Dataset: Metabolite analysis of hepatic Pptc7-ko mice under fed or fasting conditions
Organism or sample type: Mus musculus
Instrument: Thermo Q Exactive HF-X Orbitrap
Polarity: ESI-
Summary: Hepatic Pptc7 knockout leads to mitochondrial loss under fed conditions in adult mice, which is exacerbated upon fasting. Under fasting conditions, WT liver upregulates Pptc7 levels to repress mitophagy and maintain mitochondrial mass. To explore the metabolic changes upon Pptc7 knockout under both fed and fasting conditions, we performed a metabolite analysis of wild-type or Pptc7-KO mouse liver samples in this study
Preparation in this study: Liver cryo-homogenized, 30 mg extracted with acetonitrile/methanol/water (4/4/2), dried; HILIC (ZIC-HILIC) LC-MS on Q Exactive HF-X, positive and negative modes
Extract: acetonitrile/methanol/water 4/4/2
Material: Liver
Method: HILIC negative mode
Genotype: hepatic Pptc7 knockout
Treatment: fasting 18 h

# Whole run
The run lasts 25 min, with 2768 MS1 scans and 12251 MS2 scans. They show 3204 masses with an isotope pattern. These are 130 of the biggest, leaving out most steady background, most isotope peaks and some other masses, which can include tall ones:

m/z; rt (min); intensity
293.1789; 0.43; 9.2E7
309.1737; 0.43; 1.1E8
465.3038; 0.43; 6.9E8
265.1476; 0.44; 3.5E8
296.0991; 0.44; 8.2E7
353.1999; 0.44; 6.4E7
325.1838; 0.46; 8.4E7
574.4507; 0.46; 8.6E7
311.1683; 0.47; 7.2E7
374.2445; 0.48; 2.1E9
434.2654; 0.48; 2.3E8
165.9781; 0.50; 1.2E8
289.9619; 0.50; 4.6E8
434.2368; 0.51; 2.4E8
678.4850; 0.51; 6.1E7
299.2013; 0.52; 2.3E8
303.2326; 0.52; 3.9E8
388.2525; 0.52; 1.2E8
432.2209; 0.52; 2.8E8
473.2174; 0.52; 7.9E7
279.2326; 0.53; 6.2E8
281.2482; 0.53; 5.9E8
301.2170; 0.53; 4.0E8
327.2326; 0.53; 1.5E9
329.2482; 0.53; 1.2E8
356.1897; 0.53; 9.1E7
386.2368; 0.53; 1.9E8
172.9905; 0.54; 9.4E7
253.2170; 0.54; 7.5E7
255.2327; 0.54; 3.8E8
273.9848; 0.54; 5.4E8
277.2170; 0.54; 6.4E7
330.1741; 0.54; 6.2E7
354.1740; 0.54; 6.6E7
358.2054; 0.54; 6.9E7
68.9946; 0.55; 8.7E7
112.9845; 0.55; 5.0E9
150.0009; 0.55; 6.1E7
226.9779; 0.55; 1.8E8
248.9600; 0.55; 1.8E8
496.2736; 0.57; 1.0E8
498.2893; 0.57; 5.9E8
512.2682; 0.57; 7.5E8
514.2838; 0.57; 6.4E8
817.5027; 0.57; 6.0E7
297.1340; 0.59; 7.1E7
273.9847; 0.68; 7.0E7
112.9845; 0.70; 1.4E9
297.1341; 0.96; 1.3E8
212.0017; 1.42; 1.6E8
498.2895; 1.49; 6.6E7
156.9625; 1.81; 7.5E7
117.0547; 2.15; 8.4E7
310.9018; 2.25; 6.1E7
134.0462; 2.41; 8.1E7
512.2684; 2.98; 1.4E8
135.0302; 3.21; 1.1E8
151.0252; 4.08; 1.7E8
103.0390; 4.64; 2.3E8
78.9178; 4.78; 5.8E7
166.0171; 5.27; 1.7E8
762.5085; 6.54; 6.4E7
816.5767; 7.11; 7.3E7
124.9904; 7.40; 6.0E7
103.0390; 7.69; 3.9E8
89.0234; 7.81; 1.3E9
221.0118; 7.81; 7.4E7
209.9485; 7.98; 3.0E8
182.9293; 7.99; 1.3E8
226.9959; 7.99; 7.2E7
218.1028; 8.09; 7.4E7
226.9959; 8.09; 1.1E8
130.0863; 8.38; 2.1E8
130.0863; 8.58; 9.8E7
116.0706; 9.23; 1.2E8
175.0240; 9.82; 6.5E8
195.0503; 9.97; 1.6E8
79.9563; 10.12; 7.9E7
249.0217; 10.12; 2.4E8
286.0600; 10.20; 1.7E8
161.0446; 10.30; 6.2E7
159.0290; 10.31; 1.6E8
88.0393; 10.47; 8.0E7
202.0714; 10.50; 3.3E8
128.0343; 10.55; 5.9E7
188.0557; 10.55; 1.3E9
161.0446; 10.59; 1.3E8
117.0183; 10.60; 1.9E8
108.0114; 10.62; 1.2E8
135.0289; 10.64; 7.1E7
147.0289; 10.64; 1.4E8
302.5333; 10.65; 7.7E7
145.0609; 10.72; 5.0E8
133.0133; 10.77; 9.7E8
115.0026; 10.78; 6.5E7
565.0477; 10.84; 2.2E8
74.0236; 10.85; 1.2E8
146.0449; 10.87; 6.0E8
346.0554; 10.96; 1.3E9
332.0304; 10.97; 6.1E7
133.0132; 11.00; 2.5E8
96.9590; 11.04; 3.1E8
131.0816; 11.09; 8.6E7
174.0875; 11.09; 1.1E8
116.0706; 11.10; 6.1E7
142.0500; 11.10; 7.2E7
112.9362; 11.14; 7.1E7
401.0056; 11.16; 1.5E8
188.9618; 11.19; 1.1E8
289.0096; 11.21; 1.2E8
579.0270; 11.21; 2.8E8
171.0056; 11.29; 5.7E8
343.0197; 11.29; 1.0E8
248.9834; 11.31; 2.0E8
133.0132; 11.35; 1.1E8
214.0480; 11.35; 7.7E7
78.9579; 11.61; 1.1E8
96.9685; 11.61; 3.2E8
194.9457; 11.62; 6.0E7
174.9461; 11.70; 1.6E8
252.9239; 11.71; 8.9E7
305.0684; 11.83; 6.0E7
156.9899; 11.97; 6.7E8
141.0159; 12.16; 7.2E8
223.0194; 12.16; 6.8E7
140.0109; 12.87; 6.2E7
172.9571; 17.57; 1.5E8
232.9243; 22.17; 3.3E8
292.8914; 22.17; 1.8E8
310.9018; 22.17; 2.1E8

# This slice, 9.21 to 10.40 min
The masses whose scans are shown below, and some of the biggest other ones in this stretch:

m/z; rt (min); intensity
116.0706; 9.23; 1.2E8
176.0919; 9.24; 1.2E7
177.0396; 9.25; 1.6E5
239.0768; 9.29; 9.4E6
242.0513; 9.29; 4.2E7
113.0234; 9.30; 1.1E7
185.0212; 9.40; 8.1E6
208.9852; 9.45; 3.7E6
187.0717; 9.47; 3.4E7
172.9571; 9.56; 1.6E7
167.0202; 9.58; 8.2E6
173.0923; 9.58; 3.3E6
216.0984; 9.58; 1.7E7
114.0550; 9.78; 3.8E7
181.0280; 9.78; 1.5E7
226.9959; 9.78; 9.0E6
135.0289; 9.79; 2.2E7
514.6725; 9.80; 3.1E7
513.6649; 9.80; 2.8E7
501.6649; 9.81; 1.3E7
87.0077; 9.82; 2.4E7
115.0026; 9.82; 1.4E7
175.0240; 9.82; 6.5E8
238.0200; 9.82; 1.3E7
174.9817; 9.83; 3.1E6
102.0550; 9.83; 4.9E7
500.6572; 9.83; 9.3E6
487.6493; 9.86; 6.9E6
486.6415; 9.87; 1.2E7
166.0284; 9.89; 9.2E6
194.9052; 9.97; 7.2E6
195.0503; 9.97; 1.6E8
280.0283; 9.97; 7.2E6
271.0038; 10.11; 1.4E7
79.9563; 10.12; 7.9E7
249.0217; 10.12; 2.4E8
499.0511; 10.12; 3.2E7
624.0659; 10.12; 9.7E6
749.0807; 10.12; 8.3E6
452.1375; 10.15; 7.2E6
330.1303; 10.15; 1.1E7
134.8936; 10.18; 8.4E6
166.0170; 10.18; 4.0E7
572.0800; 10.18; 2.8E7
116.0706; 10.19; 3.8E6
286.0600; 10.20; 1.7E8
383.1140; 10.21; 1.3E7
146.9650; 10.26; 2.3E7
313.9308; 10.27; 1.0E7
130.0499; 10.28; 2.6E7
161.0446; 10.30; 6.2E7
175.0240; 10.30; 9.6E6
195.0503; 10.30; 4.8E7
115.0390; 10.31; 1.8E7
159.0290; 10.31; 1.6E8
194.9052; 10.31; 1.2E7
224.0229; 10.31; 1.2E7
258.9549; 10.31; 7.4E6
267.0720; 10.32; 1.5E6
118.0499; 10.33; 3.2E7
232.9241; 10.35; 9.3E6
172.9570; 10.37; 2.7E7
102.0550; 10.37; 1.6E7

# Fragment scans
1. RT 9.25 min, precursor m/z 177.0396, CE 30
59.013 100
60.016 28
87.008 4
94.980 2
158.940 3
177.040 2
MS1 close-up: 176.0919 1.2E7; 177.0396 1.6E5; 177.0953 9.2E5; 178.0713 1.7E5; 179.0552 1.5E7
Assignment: Tentative composition C6H9O6-. The spectrum may be mixed.
Peak assignments:
m/z 177.040 C6H9O6- precursor
m/z 87.008 C3H3O3- (C3H6O3 lost)
m/z 59.013 C2H3O2-

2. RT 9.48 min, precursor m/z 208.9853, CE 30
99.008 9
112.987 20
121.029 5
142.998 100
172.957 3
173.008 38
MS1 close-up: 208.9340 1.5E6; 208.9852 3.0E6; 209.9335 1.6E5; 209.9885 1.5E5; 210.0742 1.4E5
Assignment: Likely Dehydroascorbic acid, O=C1OC(C(O)CO)C(=O)C1=O (C6H6O6, [M+Cl]-).
Peak assignments:
m/z 173.008 C6H5O6- (HCl lost)
m/z 142.998 C5H3O5- from *C(O)C1OC(=O)C(=O)C1=O
m/z 112.987 C4HO4- from *C1OC(=O)C(=O)C1=O
m/z 99.008 C4H3O3-
Possible structures for C6H6O6 [M+Cl]- (probability):
Dehydroascorbic acid, O=C1OC(C(O)CO)C(=O)C1=O 80%
something else 20%

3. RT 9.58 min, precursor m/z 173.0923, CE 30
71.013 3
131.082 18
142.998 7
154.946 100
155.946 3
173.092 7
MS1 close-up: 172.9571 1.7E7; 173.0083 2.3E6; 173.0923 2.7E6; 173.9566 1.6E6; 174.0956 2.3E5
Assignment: C7H13N2O3-; most likely C7H14N2O3 as [M-H]-. No structure assigned. Much of the strong signal is not assigned to this ion. The spectrum may be mixed.

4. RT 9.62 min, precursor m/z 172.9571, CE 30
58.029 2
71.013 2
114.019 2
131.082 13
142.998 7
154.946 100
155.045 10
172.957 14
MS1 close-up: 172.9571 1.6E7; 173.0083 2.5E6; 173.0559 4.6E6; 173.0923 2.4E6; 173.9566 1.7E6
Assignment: Likely inorganic or metal-containing ion.

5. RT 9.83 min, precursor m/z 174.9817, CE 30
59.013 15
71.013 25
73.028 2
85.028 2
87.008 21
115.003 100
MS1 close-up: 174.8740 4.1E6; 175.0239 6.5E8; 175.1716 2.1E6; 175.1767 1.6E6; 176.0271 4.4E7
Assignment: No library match. No confident formula. The spectrum may be mixed.

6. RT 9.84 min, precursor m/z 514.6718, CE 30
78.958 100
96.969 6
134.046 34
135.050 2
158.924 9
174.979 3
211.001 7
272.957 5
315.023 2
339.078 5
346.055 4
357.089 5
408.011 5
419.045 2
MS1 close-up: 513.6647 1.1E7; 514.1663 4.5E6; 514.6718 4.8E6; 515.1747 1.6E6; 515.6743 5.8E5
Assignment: Likely multiply charged ion. Another ion of the same compound would help confirm this.

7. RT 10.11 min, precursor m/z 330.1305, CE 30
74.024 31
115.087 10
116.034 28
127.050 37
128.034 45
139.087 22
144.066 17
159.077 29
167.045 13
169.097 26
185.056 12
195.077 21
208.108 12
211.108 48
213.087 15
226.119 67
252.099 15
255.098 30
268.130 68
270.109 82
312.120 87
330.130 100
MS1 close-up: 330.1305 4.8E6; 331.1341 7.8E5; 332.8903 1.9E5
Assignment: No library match. No confident formula. Neutral losses: C8H13NO5 to 127.050.

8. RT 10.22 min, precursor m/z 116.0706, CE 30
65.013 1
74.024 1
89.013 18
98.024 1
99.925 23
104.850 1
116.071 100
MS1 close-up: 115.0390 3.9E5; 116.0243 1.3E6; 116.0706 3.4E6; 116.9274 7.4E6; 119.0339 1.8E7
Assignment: Tentative composition C5H10NO2-.

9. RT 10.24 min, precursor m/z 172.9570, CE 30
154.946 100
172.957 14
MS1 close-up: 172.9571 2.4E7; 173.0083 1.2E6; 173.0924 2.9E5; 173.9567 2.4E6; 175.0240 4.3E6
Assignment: Likely inorganic or metal-containing ion.

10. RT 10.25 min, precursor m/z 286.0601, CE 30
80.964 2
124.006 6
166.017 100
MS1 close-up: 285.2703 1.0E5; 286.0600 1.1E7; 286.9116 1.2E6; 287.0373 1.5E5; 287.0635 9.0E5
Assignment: C8H16NO8S-; most likely C8H17NO8S as [M-H]-. No structure assigned.
Peak assignments:
m/z 166.017 C4H8NO4S-
m/z 124.006 C2H6NO3S-
Possible structures for C8H17NO8S [M-H]- (probability):
O=S(=O)(O)CCNC1OC(CO)C(O)C(O)C1O 11%
O=CC(NCCS(=O)(=O)O)C(O)C(O)C(O)CO (in silico) 6%
O=C(CNCCS(=O)(=O)O)C(O)C(O)C(O)CO 4%
something else 79%

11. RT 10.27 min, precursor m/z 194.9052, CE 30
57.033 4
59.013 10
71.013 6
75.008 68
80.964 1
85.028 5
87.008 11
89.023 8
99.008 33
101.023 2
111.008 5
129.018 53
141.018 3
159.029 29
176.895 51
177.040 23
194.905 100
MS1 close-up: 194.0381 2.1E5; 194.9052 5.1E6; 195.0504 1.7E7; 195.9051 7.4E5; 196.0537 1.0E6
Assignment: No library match. No confident formula. Neutral losses: H2O to 176.895. The spectrum may be mixed.

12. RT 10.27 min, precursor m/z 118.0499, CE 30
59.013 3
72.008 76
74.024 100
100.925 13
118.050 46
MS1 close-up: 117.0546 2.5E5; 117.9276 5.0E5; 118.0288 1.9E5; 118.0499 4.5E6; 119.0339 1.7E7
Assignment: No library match. No confident formula. Neutral losses: C2H6O to 72.008.

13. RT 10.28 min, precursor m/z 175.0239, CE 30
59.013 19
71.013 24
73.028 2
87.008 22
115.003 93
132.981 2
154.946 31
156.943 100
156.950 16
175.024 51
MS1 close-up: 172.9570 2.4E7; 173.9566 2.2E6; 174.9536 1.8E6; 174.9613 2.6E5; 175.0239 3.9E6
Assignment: Ion formula C6H7O6-; adduct and structure open. Class: Dihydrofurans.
Peak assignments:
m/z 175.024 C6H7O6- precursor
m/z 115.003 C4H3O4- (C2H4O2 lost)
m/z 87.008 C3H3O3- (C3H4O3 lost)
m/z 71.013 C3H3O2-
m/z 59.013 C2H3O2-

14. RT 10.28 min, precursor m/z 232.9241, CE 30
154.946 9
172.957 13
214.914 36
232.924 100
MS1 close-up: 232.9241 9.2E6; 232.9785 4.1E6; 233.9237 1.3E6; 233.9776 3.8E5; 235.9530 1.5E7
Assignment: Likely inorganic or metal-containing ion.

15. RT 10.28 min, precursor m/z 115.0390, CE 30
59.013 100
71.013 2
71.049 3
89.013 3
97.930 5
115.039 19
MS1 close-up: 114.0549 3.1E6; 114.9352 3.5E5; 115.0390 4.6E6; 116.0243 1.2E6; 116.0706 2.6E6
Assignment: C5H7O3-; most likely C5H8O3 as [M-H]-. No structure assigned.
Peak assignments:
m/z 115.039 C5H7O3- precursor
m/z 59.013 C2H3O2- (C3H4O lost)
Possible structures for C5H8O3 [M-H]- (probability):
5-oxopentanoate, O=CCCCC(=O)O 25%
something else 75%

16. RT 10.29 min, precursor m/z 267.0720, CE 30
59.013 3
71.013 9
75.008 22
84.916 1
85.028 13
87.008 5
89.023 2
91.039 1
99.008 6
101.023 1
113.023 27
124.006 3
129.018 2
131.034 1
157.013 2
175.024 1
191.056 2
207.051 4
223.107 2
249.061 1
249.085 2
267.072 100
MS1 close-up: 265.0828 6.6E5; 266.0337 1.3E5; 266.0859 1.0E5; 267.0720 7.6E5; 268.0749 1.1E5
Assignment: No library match. Candidate ion formulas, none certain: C9H15O9- 0.90. Assuming C9H15O9-: assigned product ions: 207.051 C7H11O7-, 191.056 C7H11O6-, 175.024 C6H7O6-, 157.013 C6H5O5-, 131.034 C5H7O4-, 129.018 C5H5O4-, 113.023 C5H5O3-, 101.023 C4H5O3-, 99.008 C4H3O3-, 91.039 C3H7O3-, 89.023 C3H5O3-, 87.008 C3H3O3-, 85.028 C4H5O2-, 75.008 C2H3O3-, 71.013 C3H3O2-, 59.013 C2H3O2-. Neutral losses: C2H4O2 to 207.051, C6H12O6 to 87.008.

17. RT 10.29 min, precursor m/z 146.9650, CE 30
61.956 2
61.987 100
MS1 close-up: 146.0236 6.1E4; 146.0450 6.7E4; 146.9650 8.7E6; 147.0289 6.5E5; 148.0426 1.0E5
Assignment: Likely inorganic or metal-containing ion.

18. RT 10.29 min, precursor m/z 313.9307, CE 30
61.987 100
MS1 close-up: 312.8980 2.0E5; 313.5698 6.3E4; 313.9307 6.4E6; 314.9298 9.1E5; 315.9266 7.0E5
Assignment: Likely inorganic or metal-containing ion. A better scan would help confirm this.

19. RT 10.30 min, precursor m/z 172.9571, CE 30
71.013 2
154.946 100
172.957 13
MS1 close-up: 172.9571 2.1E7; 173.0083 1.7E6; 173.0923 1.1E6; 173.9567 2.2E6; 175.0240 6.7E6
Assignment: Likely inorganic or metal-containing ion.

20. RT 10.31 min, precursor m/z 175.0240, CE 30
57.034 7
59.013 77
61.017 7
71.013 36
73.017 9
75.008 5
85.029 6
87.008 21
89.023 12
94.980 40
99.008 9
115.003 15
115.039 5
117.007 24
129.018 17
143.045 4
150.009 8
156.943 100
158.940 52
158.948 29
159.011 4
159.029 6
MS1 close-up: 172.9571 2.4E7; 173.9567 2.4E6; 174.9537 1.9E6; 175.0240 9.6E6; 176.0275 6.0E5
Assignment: Tentative composition C6H7O6-. Much of the strong signal is not assigned to this ion.

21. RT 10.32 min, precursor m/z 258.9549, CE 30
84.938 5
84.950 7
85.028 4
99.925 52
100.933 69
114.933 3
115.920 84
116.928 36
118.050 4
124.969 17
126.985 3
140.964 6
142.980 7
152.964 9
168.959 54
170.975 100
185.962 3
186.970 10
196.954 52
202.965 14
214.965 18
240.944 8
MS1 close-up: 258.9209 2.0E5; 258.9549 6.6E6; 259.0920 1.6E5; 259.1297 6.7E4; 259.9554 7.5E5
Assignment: Likely inorganic or metal-containing ion.

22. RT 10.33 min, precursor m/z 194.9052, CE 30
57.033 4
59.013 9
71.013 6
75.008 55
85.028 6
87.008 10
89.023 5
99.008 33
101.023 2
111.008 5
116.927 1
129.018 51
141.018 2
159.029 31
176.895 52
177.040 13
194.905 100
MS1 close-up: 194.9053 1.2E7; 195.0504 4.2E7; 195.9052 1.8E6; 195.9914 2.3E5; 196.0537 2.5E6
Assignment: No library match. No confident formula. Neutral losses: H2O to 176.895. The spectrum may be mixed.

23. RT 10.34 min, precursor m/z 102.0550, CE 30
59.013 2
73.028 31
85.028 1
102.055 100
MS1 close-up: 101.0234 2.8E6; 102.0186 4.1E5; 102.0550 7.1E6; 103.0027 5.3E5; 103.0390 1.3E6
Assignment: C4H8NO2-; most likely C4H9NO2 as [M-H]-. No structure assigned.
Peak assignments:
m/z 102.055 C4H8NO2- precursor
m/z 73.028 C3H5O2- (CH3N lost)
m/z 59.013 C2H3O2- (C2H5N lost)
Possible structures for C4H9NO2 [M-H]- (probability):
3-aminoisobutanoic acid, CC(CN)C(=O)O 14%
something else 86%

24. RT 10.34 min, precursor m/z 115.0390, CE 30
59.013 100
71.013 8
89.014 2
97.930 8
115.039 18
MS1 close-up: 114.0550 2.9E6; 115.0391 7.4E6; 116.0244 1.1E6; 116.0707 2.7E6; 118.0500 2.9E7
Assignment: C5H7O3-; most likely C5H8O3 as [M-H]-. No structure assigned.
Peak assignments:
m/z 115.039 C5H7O3- precursor
m/z 71.013 C3H3O2- (C2H4O lost)
m/z 59.013 C2H3O2- (C3H4O lost)
Possible structures for C5H8O3 [M-H]- (probability):
5-oxopentanoate, O=CCCCC(=O)O 25%
something else 75%

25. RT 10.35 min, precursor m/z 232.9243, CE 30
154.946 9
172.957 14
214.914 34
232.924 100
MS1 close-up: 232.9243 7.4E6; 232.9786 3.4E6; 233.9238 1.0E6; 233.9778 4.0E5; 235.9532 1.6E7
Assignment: Likely inorganic or metal-containing ion.

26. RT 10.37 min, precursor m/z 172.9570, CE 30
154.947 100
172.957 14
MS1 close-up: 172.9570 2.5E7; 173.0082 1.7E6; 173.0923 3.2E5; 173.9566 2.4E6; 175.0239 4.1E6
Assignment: Likely inorganic or metal-containing ion.

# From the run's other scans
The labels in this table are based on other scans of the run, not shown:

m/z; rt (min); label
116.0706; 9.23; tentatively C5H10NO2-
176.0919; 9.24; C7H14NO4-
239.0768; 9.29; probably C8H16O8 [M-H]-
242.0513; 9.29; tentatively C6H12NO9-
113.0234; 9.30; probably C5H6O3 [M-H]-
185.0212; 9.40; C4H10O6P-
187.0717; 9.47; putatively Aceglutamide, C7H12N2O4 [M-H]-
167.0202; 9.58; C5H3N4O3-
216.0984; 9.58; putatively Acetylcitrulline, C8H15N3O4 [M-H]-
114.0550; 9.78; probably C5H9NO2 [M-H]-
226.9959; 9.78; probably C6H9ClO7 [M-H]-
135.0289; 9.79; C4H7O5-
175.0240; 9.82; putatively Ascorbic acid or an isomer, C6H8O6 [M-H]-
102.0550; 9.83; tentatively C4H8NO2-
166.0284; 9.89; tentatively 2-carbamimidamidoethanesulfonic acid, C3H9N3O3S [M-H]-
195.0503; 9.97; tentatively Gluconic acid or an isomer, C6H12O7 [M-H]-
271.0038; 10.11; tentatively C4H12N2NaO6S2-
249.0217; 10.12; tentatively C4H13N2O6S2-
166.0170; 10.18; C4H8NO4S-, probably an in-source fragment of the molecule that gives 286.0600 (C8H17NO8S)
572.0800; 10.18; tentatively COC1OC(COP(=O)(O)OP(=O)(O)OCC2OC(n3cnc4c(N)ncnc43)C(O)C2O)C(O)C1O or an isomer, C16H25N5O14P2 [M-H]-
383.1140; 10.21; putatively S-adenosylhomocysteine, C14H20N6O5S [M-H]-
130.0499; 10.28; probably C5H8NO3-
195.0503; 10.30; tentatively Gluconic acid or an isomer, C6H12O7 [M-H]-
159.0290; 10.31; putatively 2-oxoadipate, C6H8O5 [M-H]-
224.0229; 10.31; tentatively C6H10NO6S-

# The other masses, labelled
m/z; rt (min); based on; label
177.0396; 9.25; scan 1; tentatively C6H9O6- (the spectrum may be mixed)
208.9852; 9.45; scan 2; likely Dehydroascorbic acid, C6H6O6 [M+Cl]-
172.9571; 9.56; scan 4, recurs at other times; probably an inorganic or metal-containing ion (perhaps background, or a peak's tail)
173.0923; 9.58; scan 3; probably C7H14N2O3 [M-H]- (the spectrum may be mixed)
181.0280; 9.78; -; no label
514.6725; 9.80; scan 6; probably a multiply charged ion
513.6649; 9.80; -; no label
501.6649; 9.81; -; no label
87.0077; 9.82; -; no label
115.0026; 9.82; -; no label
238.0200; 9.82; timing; probably [M+NO3]- of the molecule that gives 175.0240 (putatively Ascorbic acid or an isomer)
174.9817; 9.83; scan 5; no label
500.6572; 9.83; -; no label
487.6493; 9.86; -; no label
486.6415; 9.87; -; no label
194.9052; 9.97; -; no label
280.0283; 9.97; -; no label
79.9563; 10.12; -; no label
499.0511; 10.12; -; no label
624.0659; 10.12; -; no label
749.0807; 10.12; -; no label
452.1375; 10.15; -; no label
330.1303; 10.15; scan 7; no label
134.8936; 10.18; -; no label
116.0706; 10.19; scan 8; tentatively C5H10NO2-
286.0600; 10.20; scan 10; probably C8H17NO8S [M-H]-
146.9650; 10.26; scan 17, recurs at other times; probably an inorganic or metal-containing ion (perhaps background, or a peak's tail)
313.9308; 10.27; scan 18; probably an inorganic or metal-containing ion
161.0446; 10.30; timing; probably [M+HCOO]- of the molecule that gives 115.0390 (C5H8O3)
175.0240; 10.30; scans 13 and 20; C6H7O6-
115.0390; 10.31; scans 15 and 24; probably C5H8O3 [M-H]-
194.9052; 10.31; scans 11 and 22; no label
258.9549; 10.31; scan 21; probably an inorganic or metal-containing ion
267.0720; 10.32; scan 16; no label
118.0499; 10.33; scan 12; no label
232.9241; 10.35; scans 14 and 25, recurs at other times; probably an inorganic or metal-containing ion (perhaps background, or a peak's tail)
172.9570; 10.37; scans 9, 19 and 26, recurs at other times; probably an inorganic or metal-containing ion (perhaps background, or a peak's tail)
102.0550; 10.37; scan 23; probably C4H9NO2 [M-H]-

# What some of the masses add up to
- At 9.82 min, 2 masses probably come from one molecule, putatively Ascorbic acid or an isomer (C6H8O6): 175.0240 [M-H]- and 238.0200 [M+NO3]-.
- At 10.20 min, 2 masses probably come from one molecule, C8H17NO8S: 286.0600 [M-H]- and 166.0170 fragment.
- At 10.31 min, 2 masses probably come from one molecule, C5H8O3: 115.0390 [M-H]- and 161.0446 [M+HCOO]-.